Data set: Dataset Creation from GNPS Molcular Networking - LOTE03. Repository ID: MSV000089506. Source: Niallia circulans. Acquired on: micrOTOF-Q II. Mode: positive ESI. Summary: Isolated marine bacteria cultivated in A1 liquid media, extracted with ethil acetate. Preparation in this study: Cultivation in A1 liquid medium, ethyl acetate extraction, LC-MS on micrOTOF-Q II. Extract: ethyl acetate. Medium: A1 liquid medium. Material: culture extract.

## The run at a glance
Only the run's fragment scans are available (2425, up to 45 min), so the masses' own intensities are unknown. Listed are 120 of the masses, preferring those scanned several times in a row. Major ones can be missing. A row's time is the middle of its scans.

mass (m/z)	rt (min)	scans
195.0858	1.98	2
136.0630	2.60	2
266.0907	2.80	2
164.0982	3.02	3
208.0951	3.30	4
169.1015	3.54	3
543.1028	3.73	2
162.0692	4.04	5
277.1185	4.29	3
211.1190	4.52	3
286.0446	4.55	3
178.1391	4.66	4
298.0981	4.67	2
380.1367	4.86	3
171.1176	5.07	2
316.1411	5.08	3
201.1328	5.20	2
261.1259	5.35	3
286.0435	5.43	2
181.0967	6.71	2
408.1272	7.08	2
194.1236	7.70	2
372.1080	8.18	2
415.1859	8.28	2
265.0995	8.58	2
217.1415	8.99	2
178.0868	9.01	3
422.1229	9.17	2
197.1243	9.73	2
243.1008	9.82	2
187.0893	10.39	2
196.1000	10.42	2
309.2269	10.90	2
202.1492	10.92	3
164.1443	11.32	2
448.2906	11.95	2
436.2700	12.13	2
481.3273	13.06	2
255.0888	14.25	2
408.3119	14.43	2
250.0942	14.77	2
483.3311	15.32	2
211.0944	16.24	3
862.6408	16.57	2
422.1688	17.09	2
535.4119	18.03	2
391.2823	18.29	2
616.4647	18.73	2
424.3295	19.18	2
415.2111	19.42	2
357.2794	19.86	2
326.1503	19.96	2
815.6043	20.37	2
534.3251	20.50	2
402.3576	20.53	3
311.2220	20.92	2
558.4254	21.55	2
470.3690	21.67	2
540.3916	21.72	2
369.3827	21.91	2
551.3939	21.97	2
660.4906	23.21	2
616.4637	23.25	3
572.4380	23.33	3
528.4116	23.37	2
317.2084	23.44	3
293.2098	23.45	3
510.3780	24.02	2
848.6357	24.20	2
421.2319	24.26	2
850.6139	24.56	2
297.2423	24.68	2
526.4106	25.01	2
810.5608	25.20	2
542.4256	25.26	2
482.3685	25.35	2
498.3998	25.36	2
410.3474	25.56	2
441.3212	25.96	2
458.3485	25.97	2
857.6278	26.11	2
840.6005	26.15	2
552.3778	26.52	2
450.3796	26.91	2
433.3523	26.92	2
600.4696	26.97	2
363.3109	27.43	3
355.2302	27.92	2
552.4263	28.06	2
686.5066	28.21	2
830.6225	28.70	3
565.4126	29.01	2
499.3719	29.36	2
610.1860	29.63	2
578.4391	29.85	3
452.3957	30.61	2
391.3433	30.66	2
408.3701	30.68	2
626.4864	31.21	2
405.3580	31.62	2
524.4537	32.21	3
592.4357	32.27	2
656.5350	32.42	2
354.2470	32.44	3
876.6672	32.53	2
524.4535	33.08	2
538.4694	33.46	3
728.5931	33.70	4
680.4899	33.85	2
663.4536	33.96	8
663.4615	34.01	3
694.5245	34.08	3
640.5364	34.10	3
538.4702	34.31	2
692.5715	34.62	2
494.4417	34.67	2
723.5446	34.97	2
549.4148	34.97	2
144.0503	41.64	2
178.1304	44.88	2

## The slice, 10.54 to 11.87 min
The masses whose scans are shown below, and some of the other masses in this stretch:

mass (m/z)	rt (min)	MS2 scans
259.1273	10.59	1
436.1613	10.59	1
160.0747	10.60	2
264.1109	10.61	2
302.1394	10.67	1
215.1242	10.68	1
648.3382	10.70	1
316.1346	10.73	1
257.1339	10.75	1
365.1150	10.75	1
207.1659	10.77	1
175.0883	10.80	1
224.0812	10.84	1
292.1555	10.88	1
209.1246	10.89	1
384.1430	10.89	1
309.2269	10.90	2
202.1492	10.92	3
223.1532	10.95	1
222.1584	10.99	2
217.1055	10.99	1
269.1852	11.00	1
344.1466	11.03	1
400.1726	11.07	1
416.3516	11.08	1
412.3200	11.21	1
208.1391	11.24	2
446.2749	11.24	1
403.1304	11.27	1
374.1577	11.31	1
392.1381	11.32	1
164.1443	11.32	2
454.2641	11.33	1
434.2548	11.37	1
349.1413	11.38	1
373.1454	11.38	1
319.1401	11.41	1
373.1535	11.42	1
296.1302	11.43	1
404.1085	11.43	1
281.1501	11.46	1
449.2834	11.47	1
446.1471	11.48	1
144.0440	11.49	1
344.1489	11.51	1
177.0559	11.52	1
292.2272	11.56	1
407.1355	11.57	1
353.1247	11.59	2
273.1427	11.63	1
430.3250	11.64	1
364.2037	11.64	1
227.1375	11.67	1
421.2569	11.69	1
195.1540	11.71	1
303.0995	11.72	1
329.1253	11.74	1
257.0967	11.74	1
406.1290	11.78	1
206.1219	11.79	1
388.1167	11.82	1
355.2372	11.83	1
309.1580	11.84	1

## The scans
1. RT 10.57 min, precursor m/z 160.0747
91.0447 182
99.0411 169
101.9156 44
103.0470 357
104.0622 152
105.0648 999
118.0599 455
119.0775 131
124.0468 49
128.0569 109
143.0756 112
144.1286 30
Ion formula probably C10H10NO+. A better scan would help confirm this. Much of the strong signal is not assigned to this ion.

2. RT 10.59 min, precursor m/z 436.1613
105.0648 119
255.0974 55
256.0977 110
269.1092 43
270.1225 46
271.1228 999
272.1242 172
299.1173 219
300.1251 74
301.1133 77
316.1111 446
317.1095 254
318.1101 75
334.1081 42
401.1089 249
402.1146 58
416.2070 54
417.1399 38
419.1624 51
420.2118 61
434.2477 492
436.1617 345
Mass differences fit C6H12O6 to 256.0977. Small ions: 105.0648 C3H9N2O2+.

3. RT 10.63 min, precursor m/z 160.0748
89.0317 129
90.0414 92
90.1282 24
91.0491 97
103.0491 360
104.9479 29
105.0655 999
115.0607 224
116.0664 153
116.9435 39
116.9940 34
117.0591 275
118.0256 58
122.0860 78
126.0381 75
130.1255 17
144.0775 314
Ion formula probably C10H10NO+. A better scan would help confirm this. Much of the strong signal is not assigned to this ion.

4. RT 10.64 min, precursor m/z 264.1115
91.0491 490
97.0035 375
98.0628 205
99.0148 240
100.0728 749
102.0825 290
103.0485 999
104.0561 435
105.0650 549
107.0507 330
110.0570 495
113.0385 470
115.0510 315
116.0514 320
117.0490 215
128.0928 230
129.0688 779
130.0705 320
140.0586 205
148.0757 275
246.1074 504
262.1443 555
Small ions: 113.0385 C9H5+, 105.0650 C3H9N2O2+.

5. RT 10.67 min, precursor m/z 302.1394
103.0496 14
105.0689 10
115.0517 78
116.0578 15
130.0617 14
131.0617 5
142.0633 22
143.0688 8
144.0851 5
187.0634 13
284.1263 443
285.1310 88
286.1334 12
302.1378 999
Tentatively Oxymorphone, CN1CCC23c4c5ccc(O)c4OC2C(=O)CCC3(O)C1C5 or a related isomer (C17H19NO4, [M+H]+).
Chance of each structure for C17H19NO4 [M+H]+:
- Oxymorphone, CN1CCC23c4c5ccc(O)c4OC2C(=O)CCC3(O)C1C5: 0.43
- O=C1CCC2(O)C3Cc4ccc(O)c5c4C2(CCCN3)C1O5: 0.13
- Noroxycodone, COc1ccc2c3c1OC1C(=O)CCC4(O)C(C2)NCCC314: 0.05
- not listed: 0.39
Peak assignments:
- 284.1263 = C17H18NO3+
- 302.1378 = C17H20NO4+ (precursor)

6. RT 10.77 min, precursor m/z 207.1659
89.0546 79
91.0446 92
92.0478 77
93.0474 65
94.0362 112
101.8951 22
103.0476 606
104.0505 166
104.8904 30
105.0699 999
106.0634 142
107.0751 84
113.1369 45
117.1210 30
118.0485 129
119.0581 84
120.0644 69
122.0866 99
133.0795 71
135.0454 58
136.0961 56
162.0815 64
Not annotated.

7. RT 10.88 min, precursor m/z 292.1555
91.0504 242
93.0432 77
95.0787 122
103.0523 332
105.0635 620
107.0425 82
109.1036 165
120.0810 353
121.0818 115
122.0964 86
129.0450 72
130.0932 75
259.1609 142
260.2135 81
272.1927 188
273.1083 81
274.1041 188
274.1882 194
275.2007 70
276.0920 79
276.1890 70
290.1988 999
Small ions: 122.0964 C8H12N+, 120.0810 C8H10N+.

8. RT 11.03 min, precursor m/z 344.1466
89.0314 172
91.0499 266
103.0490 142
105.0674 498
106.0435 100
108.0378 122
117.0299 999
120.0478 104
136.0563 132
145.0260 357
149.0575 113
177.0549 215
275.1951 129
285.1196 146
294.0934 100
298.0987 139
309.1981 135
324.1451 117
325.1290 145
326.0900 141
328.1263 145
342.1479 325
Ion formula probably C19H22NO5+. A better scan would help confirm this. Much of the strong signal is not assigned to this ion.

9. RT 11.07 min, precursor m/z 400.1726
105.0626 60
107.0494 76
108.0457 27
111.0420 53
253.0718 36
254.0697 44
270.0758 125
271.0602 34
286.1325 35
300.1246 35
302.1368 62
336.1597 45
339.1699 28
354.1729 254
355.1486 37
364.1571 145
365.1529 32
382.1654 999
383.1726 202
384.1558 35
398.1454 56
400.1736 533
Tentative formulas, best first: C20H27NNaO6+, score 0.28.

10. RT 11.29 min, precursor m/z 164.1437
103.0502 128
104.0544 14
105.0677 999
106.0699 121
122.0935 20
Ion formula probably C11H18N+. This spectrum alone may not be enough to confirm it. Much of the strong signal is not assigned to this ion.

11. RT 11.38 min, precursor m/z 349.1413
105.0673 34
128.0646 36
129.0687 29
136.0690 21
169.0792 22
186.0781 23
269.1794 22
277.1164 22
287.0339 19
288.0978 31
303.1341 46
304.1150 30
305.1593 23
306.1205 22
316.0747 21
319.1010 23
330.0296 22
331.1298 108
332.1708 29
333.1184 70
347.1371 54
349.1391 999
Mass differences fit H2O to 331.1298, CH2O2 to 303.1341, C6H12O6 to 169.0792.

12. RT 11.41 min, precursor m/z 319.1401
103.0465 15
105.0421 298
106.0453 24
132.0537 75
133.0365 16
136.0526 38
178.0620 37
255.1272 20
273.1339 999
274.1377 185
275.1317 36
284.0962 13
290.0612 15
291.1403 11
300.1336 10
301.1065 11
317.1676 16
Mass differences fit CH2O2 to 273.1339. Tentative formulas, best first: C15H19N4O4+, score 0.36.

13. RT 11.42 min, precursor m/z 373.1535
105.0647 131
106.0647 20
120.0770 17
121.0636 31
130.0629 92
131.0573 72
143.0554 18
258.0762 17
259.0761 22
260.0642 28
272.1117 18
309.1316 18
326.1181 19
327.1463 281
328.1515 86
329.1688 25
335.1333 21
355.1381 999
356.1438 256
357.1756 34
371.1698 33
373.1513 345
Mass differences fit CH2O2 to 327.1463. Tentative formulas, best first: C18H21N4O5+, score 0.08.

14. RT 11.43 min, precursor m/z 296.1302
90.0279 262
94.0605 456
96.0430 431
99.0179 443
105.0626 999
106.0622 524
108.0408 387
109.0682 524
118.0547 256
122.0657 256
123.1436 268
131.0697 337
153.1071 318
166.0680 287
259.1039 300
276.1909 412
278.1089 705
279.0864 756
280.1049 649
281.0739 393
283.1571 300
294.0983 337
Small ions: 99.0179 C3H3N2O2+.

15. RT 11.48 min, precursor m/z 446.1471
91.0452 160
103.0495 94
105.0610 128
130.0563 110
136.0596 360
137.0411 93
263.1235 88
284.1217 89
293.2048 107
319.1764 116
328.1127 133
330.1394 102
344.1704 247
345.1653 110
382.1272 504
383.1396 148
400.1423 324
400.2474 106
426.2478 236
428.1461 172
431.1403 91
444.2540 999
Mass differences fit CH2O2 to 400.1423. Small ions: 103.0495 C3H7N2O2+.

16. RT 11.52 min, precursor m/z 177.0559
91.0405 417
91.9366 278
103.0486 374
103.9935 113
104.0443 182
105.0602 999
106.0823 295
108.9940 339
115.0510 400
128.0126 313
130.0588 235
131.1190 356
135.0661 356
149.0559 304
Mass differences fit C5H8 to 108.9940.

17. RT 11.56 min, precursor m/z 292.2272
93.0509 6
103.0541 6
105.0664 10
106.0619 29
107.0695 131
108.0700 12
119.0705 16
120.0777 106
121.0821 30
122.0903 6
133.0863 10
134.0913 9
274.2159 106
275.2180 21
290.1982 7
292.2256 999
The ion is C18H30NO2+. A better scan would help confirm this.

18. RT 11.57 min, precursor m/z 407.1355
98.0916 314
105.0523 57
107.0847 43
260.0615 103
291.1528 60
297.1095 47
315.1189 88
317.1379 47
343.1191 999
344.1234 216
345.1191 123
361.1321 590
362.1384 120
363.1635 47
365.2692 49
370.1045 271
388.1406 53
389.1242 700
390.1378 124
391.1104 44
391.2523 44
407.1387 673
Mass differences fit H2O to 389.1242, CH2O2 to 361.1321. Tentative formulas, best first: C19H21F2N4O2S+, score 0.60. The first would be C19H20F2N4O2S as [M+H]+. Under C19H21F2N4O2S+: assigned ions: 389.1242 C19H19F2N4OS+, 363.1635 C18H21F2N4O2+, 361.1321 C18H19F2N4S+, 297.1095 C14H18FN2O2S+, 291.1528 C16H20FN2O2+, 107.0847 C8H11+, 105.0523 C5H7F2+.

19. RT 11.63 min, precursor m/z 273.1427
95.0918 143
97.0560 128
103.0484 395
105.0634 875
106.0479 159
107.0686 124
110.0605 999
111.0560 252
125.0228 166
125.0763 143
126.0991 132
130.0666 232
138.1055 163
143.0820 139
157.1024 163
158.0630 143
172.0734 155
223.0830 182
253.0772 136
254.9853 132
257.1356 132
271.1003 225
Small ions: 157.1024 C12H13+.

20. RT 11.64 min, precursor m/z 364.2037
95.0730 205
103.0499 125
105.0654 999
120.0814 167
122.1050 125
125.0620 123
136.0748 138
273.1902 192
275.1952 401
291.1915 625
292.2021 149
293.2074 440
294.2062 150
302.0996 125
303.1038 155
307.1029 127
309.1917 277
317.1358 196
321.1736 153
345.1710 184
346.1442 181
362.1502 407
Small ions: 120.0814 C8H10N+, 105.0654 C3H9N2O2+, 103.0499 C3H7N2O2+.

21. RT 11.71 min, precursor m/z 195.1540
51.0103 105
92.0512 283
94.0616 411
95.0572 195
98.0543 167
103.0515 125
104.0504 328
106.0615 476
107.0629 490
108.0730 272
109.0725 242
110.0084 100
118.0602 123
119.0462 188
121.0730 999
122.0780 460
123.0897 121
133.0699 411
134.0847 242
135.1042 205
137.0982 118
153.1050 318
Not annotated.

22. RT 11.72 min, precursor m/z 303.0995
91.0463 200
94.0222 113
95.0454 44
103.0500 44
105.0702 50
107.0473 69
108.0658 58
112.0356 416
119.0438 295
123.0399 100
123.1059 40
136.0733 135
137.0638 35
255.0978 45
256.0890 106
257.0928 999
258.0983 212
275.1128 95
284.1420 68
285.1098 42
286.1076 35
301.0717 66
Mass differences fit CH2O2 to 257.0928. Small ions: 108.0658 C3H10NO3+.

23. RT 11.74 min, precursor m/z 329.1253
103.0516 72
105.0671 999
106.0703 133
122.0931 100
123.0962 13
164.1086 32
Tentative formulas, best first: C16H17N4O4+, score 0.12.

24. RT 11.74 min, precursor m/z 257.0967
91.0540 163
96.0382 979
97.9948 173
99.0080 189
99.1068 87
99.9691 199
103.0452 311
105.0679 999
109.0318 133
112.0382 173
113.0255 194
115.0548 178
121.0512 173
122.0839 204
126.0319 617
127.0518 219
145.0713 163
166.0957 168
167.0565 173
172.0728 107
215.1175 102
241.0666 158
Small ions: 99.0080 C4H3O3+, 91.0540 C7H7+.

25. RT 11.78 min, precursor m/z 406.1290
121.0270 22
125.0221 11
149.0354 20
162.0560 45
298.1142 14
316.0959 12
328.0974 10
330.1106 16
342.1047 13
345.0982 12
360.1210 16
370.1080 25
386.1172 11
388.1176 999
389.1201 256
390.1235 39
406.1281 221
Mass differences fit H2O to 388.1176. Tentative formulas, best first: C15H24N3O8S+, score 0.18.

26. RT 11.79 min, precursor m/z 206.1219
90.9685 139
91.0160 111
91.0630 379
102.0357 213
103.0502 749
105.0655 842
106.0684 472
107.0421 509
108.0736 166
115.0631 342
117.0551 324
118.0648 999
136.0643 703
Not annotated.

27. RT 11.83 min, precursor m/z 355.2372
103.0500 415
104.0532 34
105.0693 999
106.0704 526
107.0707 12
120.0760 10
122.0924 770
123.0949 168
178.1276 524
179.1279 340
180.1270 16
The ion is C22H31N2O2+. Much of the strong signal is not assigned to this ion.

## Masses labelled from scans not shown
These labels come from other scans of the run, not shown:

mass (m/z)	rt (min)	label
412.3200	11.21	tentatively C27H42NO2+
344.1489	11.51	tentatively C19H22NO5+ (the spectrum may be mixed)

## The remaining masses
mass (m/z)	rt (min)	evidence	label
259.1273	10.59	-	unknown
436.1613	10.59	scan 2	unknown
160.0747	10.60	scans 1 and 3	tentatively C10H10NO+ (the spectrum may be mixed)
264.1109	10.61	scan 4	unknown
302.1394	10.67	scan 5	tentatively Oxymorphone or an isomer, C17H19NO4 [M+H]+
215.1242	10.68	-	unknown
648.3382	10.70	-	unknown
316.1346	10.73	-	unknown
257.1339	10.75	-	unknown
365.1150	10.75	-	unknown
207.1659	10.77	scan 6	unknown
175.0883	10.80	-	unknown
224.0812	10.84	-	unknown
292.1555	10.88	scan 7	unknown
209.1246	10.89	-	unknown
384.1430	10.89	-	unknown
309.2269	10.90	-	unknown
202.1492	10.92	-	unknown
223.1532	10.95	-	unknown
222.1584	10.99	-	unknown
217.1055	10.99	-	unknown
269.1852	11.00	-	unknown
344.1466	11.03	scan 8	tentatively C19H22NO5+ (the spectrum may be mixed)
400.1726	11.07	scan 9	unknown
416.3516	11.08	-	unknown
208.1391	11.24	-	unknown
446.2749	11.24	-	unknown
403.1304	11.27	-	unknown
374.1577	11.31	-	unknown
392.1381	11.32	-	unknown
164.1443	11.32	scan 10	tentatively C11H18N+ (the spectrum may be mixed)
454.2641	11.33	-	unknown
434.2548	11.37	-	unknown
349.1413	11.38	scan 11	unknown
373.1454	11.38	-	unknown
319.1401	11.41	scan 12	unknown
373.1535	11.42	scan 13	unknown
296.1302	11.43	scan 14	unknown
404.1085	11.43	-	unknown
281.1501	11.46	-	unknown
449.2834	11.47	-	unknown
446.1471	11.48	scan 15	unknown
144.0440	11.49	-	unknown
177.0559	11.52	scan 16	unknown
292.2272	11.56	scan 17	probably C18H30NO2+
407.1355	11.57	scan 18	unknown
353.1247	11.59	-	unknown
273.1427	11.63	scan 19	unknown
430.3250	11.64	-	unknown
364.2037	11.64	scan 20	unknown
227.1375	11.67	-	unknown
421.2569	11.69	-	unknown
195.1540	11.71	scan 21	unknown
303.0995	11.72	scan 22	unknown
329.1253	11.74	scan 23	unknown
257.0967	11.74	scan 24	unknown
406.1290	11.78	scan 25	unknown
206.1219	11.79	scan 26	unknown
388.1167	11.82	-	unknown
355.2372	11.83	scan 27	probably C22H31N2O2+ (the spectrum may be mixed)
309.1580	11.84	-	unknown